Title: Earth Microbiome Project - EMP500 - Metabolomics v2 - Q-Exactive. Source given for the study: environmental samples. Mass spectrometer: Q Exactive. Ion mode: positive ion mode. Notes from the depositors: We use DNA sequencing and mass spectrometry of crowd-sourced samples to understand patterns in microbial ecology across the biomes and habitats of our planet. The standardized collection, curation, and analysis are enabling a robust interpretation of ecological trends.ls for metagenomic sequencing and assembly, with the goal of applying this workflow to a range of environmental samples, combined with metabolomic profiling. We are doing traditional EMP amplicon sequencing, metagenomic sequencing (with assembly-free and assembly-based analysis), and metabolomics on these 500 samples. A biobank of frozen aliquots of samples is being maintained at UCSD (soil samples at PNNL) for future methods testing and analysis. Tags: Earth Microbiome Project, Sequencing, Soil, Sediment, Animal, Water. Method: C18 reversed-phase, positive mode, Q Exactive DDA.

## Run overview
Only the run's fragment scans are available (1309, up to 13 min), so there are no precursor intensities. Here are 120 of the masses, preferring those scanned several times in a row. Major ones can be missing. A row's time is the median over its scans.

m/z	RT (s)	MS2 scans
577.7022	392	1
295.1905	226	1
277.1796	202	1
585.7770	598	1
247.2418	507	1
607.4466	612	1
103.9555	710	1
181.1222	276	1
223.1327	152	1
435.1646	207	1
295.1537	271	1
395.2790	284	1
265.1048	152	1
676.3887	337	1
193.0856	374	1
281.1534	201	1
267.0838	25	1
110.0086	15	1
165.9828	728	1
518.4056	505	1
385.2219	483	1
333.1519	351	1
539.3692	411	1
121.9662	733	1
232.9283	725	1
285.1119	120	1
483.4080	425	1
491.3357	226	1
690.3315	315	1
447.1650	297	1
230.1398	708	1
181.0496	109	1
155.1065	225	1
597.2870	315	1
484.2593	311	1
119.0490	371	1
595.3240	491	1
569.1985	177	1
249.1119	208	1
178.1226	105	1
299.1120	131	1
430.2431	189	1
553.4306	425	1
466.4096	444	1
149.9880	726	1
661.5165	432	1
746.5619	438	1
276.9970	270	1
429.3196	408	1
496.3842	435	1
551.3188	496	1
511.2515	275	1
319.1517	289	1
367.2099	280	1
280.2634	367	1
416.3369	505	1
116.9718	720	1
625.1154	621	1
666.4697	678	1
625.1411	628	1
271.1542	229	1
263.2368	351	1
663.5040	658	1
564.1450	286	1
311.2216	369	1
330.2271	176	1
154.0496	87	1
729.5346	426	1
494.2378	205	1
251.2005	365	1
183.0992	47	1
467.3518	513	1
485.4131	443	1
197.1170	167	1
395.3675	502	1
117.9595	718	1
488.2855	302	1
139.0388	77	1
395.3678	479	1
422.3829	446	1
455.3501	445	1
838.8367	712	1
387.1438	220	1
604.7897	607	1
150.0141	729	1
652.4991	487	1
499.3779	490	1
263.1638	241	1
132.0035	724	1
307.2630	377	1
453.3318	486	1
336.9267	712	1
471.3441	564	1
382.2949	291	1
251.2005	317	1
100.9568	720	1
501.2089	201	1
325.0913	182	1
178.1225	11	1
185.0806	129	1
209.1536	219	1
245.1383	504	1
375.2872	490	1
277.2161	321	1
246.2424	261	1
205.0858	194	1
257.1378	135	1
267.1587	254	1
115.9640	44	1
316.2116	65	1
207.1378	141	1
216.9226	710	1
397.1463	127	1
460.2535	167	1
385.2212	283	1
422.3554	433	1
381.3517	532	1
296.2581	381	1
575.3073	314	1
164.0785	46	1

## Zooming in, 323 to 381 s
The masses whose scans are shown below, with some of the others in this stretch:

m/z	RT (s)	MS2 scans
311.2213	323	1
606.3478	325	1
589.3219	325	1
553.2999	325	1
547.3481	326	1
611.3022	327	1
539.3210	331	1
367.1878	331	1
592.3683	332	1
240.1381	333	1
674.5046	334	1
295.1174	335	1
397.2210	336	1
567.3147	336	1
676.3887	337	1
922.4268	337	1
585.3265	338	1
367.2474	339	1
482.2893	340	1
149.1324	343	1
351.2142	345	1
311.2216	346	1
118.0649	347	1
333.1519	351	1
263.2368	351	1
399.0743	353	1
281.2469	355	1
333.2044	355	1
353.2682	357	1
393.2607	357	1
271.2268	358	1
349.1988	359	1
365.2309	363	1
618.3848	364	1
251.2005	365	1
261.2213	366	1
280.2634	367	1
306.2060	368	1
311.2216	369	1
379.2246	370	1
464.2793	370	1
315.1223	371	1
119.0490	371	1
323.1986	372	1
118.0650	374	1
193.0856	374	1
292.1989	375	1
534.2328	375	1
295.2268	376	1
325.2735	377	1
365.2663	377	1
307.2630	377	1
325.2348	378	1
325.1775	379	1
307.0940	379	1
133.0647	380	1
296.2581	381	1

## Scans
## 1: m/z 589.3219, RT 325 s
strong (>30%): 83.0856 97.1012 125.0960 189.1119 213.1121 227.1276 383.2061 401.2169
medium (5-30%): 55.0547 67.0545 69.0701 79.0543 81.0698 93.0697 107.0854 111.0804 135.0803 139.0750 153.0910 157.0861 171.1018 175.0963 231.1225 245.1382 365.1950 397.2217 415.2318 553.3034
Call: Ion formula C29H49O12+; adduct and structure open. Class: Glycerolipids.
Peaks: 415.2318 C21H35O8+; 401.2169 C20H33O8+; 397.2217 C21H33O7+; 383.2061 C20H31O7+; 365.1950 C20H29O6+; 245.1382 C12H21O5+; 231.1225 C11H19O5+; 227.1276 C12H19O4+; 213.1121 C11H17O4+; 189.1119 C9H17O4+; 175.0963 C8H15O4+; 171.1018 C9H15O3+; 157.0861 C8H13O3+; 153.0910 C9H13O2+; 139.0750 C8H11O2+; 135.0803 C9H11O+; 125.0960 C8H13O+; 111.0804 C7H11O+; 107.0854 C8H11+; 97.1012 C7H13+; 93.0697 C7H9+; 83.0856 C6H11+; 81.0698 C6H9+; 79.0543 C6H7+; 69.0701 C5H9+; 67.0545 C5H7+; 55.0547 C4H7+

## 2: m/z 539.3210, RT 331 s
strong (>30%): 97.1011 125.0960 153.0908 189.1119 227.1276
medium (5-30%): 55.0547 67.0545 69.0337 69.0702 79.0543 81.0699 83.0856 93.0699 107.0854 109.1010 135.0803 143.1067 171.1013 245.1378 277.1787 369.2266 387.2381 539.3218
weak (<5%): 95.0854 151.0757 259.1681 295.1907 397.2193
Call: Tentative composition C29H47O9+. This ion alone may not settle the call.
Peaks: 539.3218 C29H47O9+ precursor; 387.2381 C20H35O7+; 369.2266 C20H33O6+; 277.1787 C17H25O3+; 259.1681 C17H23O2+; 245.1378 C12H21O5+; 227.1276 C12H19O4+; 189.1119 C9H17O4+; 171.1013 C9H15O3+; 153.0908 C9H13O2+; 143.1067 C8H15O2+; 135.0803 C9H11O+; 125.0960 C8H13O+; 109.1010 C8H13+; 107.0854 C8H11+; 97.1011 C7H13+; 95.0854 C7H11+; 93.0699 C7H9+; 83.0856 C6H11+; 81.0699 C6H9+; 79.0543 C6H7+; 69.0702 C5H9+; 69.0337 C4H5O+; 67.0545 C5H7+; 55.0547 C4H7+

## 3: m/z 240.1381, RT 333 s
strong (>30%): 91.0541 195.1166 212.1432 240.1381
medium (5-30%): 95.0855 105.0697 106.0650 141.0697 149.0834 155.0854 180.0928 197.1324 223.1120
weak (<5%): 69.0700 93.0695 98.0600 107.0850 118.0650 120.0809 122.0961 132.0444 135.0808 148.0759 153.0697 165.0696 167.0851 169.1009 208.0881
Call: Tentative composition C16H18NO+.
Peaks: 240.1381 C16H18NO+ precursor; 223.1120 C16H15O+ (loss of NH3); 212.1432 C15H18N+ (loss of CO); 197.1324 C15H17+ (loss of HNCO); 195.1166 C15H15+ (loss of CH3NO); 180.0928 C14H12+•; 169.1009 C13H13+ (loss of C3H5NO); 167.0851 C13H11+ (loss of C3H7NO); 165.0696 C13H9+ (loss of C3H9NO); 155.0854 C12H11+ (loss of C4H7NO); 153.0697 C12H9+ (loss of C4H9NO); 149.0834 C9H11NO+•; 148.0759 C9H10NO+ (loss of C7H8); 141.0697 C11H9+ (loss of C5H9NO); 135.0808 C9H11O+; 122.0961 C8H12N+; 120.0809 C8H10N+; 106.0650 C7H8N+; 105.0697 C8H9+; 95.0855 C7H11+; 93.0695 C7H9+; 91.0541 C7H7+; 69.0700 C5H9+

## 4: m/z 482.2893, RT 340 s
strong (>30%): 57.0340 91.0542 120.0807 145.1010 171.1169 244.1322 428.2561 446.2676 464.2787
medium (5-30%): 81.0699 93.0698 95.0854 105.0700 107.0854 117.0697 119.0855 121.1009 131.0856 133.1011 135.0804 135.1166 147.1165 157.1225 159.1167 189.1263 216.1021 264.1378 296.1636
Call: Tentative composition C22H45NO8P+. This scan alone may not settle the call.
Peaks: 446.2676 C22H41NO6P+ (loss of 2 H2O); 428.2561 C22H39NO5P+ (loss of 3 H2O); 264.1378 C18H18NO+; 244.1322 C15H18NO2+; 216.1021 C13H14NO2+; 189.1263 C13H17O+; 171.1169 C13H15+; 159.1167 C12H15+; 157.1225 C9H17O2+; 147.1165 C11H15+; 145.1010 C11H13+; 135.1166 C10H15+; 135.0804 C9H11O+; 133.1011 C10H13+; 131.0856 C10H11+; 121.1009 C9H13+; 120.0807 C8H10N+; 119.0855 C9H11+; 117.0697 C9H9+; 107.0854 C8H11+; 105.0700 C8H9+; 95.0854 C7H11+; 93.0698 C7H9+; 91.0542 C7H7+; 81.0699 C6H9+; 57.0340 C3H5O+

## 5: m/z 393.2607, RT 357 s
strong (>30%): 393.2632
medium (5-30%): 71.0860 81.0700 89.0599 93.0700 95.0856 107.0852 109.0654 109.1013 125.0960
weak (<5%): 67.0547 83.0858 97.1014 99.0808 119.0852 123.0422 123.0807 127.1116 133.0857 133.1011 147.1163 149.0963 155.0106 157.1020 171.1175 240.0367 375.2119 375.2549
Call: Ion formula C21H38NaO5+; adduct and structure open. This ion alone may not settle the call.
Peaks: 393.2632 C21H38NaO5+ precursor; 171.1175 C13H15+; 157.1020 C12H13+; 149.0963 C10H13O+; 147.1163 C11H15+; 133.1011 C10H13+; 127.1116 C8H15O+; 125.0960 C8H13O+; 123.0807 C8H11O+; 123.0422 C5H8NaO2+; 119.0852 C9H11+; 109.1013 C8H13+; 109.0654 C7H9O+; 107.0852 C8H11+; 99.0808 C6H11O+; 97.1014 C7H13+; 95.0856 C7H11+; 93.0700 C7H9+; 83.0858 C6H11+; 81.0700 C6H9+; 71.0860 C5H11+; 67.0547 C5H7+

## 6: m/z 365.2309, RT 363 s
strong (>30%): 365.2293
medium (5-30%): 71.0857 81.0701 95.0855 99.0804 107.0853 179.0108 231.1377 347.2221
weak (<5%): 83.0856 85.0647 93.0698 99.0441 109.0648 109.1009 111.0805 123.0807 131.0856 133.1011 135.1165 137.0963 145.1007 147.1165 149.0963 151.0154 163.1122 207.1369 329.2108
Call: Tentative composition C19H34NaO5+. This ion alone may not settle the call.
Peaks: 365.2293 C19H34NaO5+ precursor; 207.1369 C13H19O2+; 163.1122 C11H15O+; 149.0963 C10H13O+; 147.1165 C11H15+; 145.1007 C11H13+; 137.0963 C9H13O+; 135.1165 C10H15+; 133.1011 C10H13+; 131.0856 C10H11+; 123.0807 C8H11O+; 111.0805 C7H11O+; 109.1009 C8H13+; 109.0648 C7H9O+; 107.0853 C8H11+; 99.0804 C6H11O+; 99.0441 C5H7O2+; 95.0855 C7H11+; 93.0698 C7H9+; 85.0647 C5H9O+; 83.0856 C6H11+; 81.0701 C6H9+; 71.0857 C5H11+

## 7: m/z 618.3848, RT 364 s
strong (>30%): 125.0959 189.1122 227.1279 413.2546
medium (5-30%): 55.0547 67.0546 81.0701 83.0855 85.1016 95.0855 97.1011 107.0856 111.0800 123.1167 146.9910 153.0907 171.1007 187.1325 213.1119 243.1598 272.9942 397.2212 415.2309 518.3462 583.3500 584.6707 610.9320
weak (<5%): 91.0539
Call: Tentative composition C31H56NO11+.
Peaks: 518.3462 C30H48NO6+; 397.2212 C21H33O7+; 243.1598 C13H23O4+; 227.1279 C12H19O4+; 213.1119 C11H17O4+; 189.1122 C9H17O4+; 187.1325 C10H19O3+; 171.1007 C9H15O3+; 153.0907 C9H13O2+; 125.0959 C8H13O+; 123.1167 C9H15+; 111.0800 C7H11O+; 107.0856 C8H11+; 97.1011 C7H13+; 95.0855 C7H11+; 91.0539 C7H7+; 85.1016 C6H13+; 83.0855 C6H11+; 81.0701 C6H9+; 67.0546 C5H7+; 55.0547 C4H7+

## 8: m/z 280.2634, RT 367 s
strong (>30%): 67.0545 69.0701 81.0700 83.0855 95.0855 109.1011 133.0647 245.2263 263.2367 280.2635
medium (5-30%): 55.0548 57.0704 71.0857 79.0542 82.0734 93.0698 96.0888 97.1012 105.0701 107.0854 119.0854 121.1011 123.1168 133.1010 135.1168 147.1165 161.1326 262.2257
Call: Ion formula C18H34NO+; adduct and structure open.
Peaks: 280.2635 C18H34NO+ precursor; 263.2367 C18H31O+ (loss of NH3); 245.2263 C18H29+ (loss of H2O + NH3); 147.1165 C11H15+; 135.1168 C10H15+; 133.1010 C10H13+; 123.1168 C9H15+; 121.1011 C9H13+; 119.0854 C9H11+; 109.1011 C8H13+; 107.0854 C8H11+; 105.0701 C8H9+; 97.1012 C7H13+; 95.0855 C7H11+; 93.0698 C7H9+; 83.0855 C6H11+; 81.0700 C6H9+; 79.0542 C6H7+; 71.0857 C5H11+; 69.0701 C5H9+; 67.0545 C5H7+; 57.0704 C4H9+; 55.0548 C4H7+

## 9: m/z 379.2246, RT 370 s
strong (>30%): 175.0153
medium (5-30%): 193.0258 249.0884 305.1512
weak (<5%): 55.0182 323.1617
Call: Tentative composition C20H36KO4+. This ion alone may not settle the call.
Peaks: 323.1617 C16H28KO4+ (loss of C4H8); 305.1512 C16H26KO3+ (loss of C4H10O); 249.0884 C12H18KO3+; 193.0258 C8H10KO3+; 175.0153 C8H8KO2+

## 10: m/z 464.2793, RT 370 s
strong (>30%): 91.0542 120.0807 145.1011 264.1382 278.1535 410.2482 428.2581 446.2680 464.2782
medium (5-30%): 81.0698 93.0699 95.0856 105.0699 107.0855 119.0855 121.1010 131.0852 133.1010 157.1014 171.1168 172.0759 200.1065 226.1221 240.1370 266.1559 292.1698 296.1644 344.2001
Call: Ion formula C29H38NO4+; adduct and structure open.
Peaks: 464.2782 C29H38NO4+ precursor; 446.2680 C29H36NO3+ (loss of H2O); 428.2581 C29H34NO2+ (loss of 2 H2O); 410.2482 C29H32NO+ (loss of 3 H2O); 344.2001 C24H26NO+; 296.1644 C19H22NO2+; 292.1698 C20H22NO+; 278.1535 C19H20NO+; 264.1382 C18H18NO+; 226.1221 C15H16NO+; 200.1065 C13H14NO+; 172.0759 C11H10NO+; 171.1168 C13H15+; 157.1014 C12H13+; 145.1011 C11H13+; 133.1010 C10H13+; 131.0852 C10H11+; 121.1010 C9H13+; 120.0807 C8H10N+; 119.0855 C9H11+; 107.0855 C8H11+; 105.0699 C8H9+; 95.0856 C7H11+; 93.0699 C7H9+; 91.0542 C7H7+; 81.0698 C6H9+

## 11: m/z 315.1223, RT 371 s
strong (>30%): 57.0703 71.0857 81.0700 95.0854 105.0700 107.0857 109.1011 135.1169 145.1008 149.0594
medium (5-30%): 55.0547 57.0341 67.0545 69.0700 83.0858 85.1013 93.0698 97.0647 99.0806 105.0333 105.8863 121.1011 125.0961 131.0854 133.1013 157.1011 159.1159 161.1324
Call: Tentative composition C18H19O5+. This scan alone may not settle the call.
Peaks: 159.1159 C12H15+; 157.1011 C12H13+; 149.0594 C9H9O2+; 145.1008 C11H13+; 135.1169 C10H15+; 133.1013 C10H13+; 131.0854 C10H11+; 125.0961 C8H13O+; 121.1011 C9H13+; 109.1011 C8H13+; 107.0857 C8H11+; 105.0700 C8H9+; 105.0333 C7H5O+; 99.0806 C6H11O+; 97.0647 C6H9O+; 95.0854 C7H11+; 93.0698 C7H9+; 85.1013 C6H13+; 83.0858 C6H11+; 81.0700 C6H9+; 71.0857 C5H11+; 69.0700 C5H9+; 67.0545 C5H7+; 57.0703 C4H9+; 57.0341 C3H5O+; 55.0547 C4H7+

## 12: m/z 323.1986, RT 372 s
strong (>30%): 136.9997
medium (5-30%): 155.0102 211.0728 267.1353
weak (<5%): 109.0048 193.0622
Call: [M+H]+ of C15H31O5P, probably butyl 3-dibutoxyphosphorylpropanoate, CCCCOC(=O)CCP(=O)(OCCCC)OCCCC. Class: Organic phosphonic acids and derivatives.
Chance of each structure for C15H31O5P [M+H]+: butyl 3-dibutoxyphosphorylpropanoate, CCCCOC(=O)CCP(=O)(OCCCC)OCCCC (73%); other (27%)
Peaks: 267.1353 C11H24O5P+ (loss of C4H8); 211.0728 C7H16O5P+; 155.0102 C3H8O5P+; 136.9997 C3H6O4P+; 109.0048 C2H6O3P+

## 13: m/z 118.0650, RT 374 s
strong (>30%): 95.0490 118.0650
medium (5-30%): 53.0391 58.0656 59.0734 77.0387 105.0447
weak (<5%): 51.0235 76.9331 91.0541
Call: Tentative composition C8H8N+.

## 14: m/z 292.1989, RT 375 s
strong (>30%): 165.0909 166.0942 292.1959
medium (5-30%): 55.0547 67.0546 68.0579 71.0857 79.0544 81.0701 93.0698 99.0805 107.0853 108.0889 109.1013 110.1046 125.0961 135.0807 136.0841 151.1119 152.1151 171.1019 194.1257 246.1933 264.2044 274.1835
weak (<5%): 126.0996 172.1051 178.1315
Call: Ion formula C18H27O3+; adduct and structure open. The selected precursor is its M+1 isotope peak.

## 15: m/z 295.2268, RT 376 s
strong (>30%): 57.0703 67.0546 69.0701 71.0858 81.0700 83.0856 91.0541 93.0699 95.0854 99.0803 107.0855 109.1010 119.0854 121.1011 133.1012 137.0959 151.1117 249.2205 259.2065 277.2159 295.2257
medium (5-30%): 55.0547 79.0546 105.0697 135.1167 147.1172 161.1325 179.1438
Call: A weak lead: FA 18:3;O, C18H30O3, [M+H]+.
Peaks: 295.2257 C18H31O3+ precursor; 277.2159 C18H29O2+ (loss of H2O); 249.2205 C17H29O+ (loss of CH2O2); 179.1438 C12H19O+; 161.1325 C12H17+; 151.1117 C10H15O+; 147.1172 C11H15+; 137.0959 C9H13O+; 135.1167 C10H15+; 133.1012 C10H13+; 121.1011 C9H13+; 119.0854 C9H11+; 109.1010 C8H13+; 107.0855 C8H11+; 105.0697 C8H9+; 99.0803 C6H11O+; 95.0854 C7H11+; 93.0699 C7H9+; 91.0541 C7H7+; 83.0856 C6H11+; 81.0700 C6H9+; 79.0546 C6H7+; 71.0858 C5H11+; 69.0701 C5H9+; 67.0546 C5H7+; 57.0703 C4H9+; 55.0547 C4H7+

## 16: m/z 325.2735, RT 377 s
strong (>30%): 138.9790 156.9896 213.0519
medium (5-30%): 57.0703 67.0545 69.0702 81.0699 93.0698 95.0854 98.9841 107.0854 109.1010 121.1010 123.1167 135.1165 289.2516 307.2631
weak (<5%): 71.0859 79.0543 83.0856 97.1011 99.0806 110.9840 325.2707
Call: Likely formula C20H36O3 ([M+H]+, ion C20H37O3+). Some main peaks are unassigned, so the spectrum may be mixed.

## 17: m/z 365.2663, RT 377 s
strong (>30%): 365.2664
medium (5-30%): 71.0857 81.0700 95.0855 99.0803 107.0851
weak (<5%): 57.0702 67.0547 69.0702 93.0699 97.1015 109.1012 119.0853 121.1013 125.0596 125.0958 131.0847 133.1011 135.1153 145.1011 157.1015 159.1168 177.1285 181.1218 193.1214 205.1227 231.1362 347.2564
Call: Tentative composition C20H38NaO4+. This ion alone may not settle the call.
Peaks: 365.2664 C20H38NaO4+ precursor; 347.2564 C20H36NaO3+ (loss of H2O); 193.1214 C12H17O2+; 181.1218 C11H17O2+; 159.1168 C12H15+; 157.1015 C12H13+; 145.1011 C11H13+; 133.1011 C10H13+; 131.0847 C10H11+; 125.0958 C8H13O+; 125.0596 C7H9O2+; 121.1013 C9H13+; 119.0853 C9H11+; 109.1012 C8H13+; 107.0851 C8H11+; 99.0803 C6H11O+; 97.1015 C7H13+; 95.0855 C7H11+; 93.0699 C7H9+; 81.0700 C6H9+; 71.0857 C5H11+; 69.0702 C5H9+; 67.0547 C5H7+; 57.0702 C4H9+

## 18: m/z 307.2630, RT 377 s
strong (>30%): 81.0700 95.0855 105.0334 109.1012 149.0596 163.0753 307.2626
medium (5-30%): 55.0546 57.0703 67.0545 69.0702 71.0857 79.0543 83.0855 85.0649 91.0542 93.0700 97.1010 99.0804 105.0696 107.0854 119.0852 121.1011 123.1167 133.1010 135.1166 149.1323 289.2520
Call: Comes out with scan 16, and together they fit one molecule, C20H36O3, as [M+H]+ there and [M+H-H2O]+ here. The ion is then C20H35O2+.
Peaks: 307.2626 C20H35O2+ precursor; 289.2520 C20H33O+ (loss of H2O); 149.1323 C11H17+; 135.1166 C10H15+; 133.1010 C10H13+; 123.1167 C9H15+; 121.1011 C9H13+; 119.0852 C9H11+; 109.1012 C8H13+; 107.0854 C8H11+; 105.0696 C8H9+; 105.0334 C7H5O+; 99.0804 C6H11O+; 97.1010 C7H13+; 95.0855 C7H11+; 93.0700 C7H9+; 91.0542 C7H7+; 85.0649 C5H9O+; 83.0855 C6H11+; 81.0700 C6H9+; 79.0543 C6H7+; 71.0857 C5H11+; 69.0702 C5H9+; 67.0545 C5H7+; 57.0703 C4H9+; 55.0546 C4H7+

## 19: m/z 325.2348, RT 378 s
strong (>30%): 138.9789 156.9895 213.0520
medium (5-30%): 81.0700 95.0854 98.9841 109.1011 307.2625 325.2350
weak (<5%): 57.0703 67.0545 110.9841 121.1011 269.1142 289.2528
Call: Tentative composition C17H34NaO4+.

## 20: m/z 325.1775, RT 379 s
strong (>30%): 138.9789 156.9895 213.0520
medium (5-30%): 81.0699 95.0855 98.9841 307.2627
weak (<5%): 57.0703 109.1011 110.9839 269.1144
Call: Likely formula C14H29O6P ([M+H]+, ion C14H30O6P+). Class: Organic phosphonic acids and derivatives.
Peaks: 213.0520 C6H14O6P+; 156.9895 C2H6O6P+; 138.9789 C2H4O5P+; 98.9841 H4O4P+; 95.0855 C7H11+; 81.0699 C6H9+; 57.0703 C4H9+

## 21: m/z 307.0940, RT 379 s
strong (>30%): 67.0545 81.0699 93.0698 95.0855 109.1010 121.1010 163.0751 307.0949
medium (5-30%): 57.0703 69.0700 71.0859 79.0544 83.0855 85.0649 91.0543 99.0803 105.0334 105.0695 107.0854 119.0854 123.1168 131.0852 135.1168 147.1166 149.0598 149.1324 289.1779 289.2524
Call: Likely formula C17H16O4 ([M+Na]+, ion C17H16NaO4+).
Chance of each structure for C17H16O4 [M+Na]+: CC(COC(=O)c1ccccc1)OC(=O)c1ccccc1 (47%); 3-benzoyloxypropyl benzoate, O=C(OCCCOC(=O)c1ccccc1)c1ccccc1 (14%); other (39%)
Peaks: 307.0949 C17H16NaO4+ precursor; 163.0751 C10H11O2+; 149.0598 C9H9O2+; 131.0852 C10H11+; 121.1010 C9H13+; 119.0854 C9H11+; 107.0854 C8H11+; 105.0695 C8H9+; 105.0334 C7H5O+; 99.0803 C6H11O+; 95.0855 C7H11+; 93.0698 C7H9+; 91.0543 C7H7+; 85.0649 C5H9O+; 83.0855 C6H11+; 81.0699 C6H9+; 79.0544 C6H7+; 71.0859 C5H11+; 69.0700 C5H9+; 67.0545 C5H7+; 57.0703 C4H9+

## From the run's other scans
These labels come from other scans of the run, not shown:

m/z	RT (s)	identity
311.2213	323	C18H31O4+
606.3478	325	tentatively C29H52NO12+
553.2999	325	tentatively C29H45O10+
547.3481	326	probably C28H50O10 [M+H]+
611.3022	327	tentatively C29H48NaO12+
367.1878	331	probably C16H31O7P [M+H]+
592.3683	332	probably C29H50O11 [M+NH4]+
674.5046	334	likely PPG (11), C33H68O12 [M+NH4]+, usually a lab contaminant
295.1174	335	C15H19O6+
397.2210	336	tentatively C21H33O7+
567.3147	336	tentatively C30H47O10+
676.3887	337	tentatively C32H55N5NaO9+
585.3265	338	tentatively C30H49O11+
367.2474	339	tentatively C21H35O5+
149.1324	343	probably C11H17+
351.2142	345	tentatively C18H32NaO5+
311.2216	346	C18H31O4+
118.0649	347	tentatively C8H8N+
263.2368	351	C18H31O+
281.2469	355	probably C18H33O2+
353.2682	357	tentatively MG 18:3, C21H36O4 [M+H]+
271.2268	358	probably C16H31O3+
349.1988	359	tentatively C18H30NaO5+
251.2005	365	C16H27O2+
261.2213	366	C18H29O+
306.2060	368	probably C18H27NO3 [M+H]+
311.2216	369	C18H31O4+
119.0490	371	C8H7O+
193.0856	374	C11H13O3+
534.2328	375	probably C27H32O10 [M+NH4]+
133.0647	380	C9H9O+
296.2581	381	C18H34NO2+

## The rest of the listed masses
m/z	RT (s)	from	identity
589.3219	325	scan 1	C29H49O12+
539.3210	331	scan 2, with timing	probably [M+H-2H2O]+ of the molecule that gives 592.3683 (C29H50O11)
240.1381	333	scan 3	tentatively C16H18NO+
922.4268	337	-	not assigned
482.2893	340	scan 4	tentatively C22H45NO8P+
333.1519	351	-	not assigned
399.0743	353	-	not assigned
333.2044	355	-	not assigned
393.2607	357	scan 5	probably C21H38NaO5+
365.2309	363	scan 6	tentatively C19H34NaO5+
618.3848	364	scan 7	tentatively C31H56NO11+
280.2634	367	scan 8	C18H34NO+
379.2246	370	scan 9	tentatively C20H36KO4+
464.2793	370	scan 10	C29H38NO4+
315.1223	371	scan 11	tentatively C18H19O5+
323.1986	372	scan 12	likely butyl 3-dibutoxyphosphorylpropanoate, C15H31O5P [M+H]+, usually a lab contaminant
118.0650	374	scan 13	tentatively C8H8N+
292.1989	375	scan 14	perhaps an isotope peak of C18H27O3+
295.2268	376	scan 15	tentatively FA 18:3;O, C18H30O3 [M+H]+
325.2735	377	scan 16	probably C20H36O3 [M+H]+ (the spectrum may be mixed)
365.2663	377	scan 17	tentatively C20H38NaO4+
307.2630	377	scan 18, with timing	probably [M+H-H2O]+ of the molecule that gives 325.2735 (C20H36O3)
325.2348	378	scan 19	tentatively C17H34NaO4+
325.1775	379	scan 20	probably C14H29O6P [M+H]+
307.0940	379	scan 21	probably C17H16O4 [M+Na]+

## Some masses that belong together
- At 332 s, 2 masses probably come from one molecule, C29H50O11: 592.3683 [M+NH4]+ and 539.3210 [M+H-2H2O]+.
- At 377 s, 2 masses probably come from one molecule, C20H36O3: 325.2735 [M+H]+ and 307.2630 [M+H-H2O]+.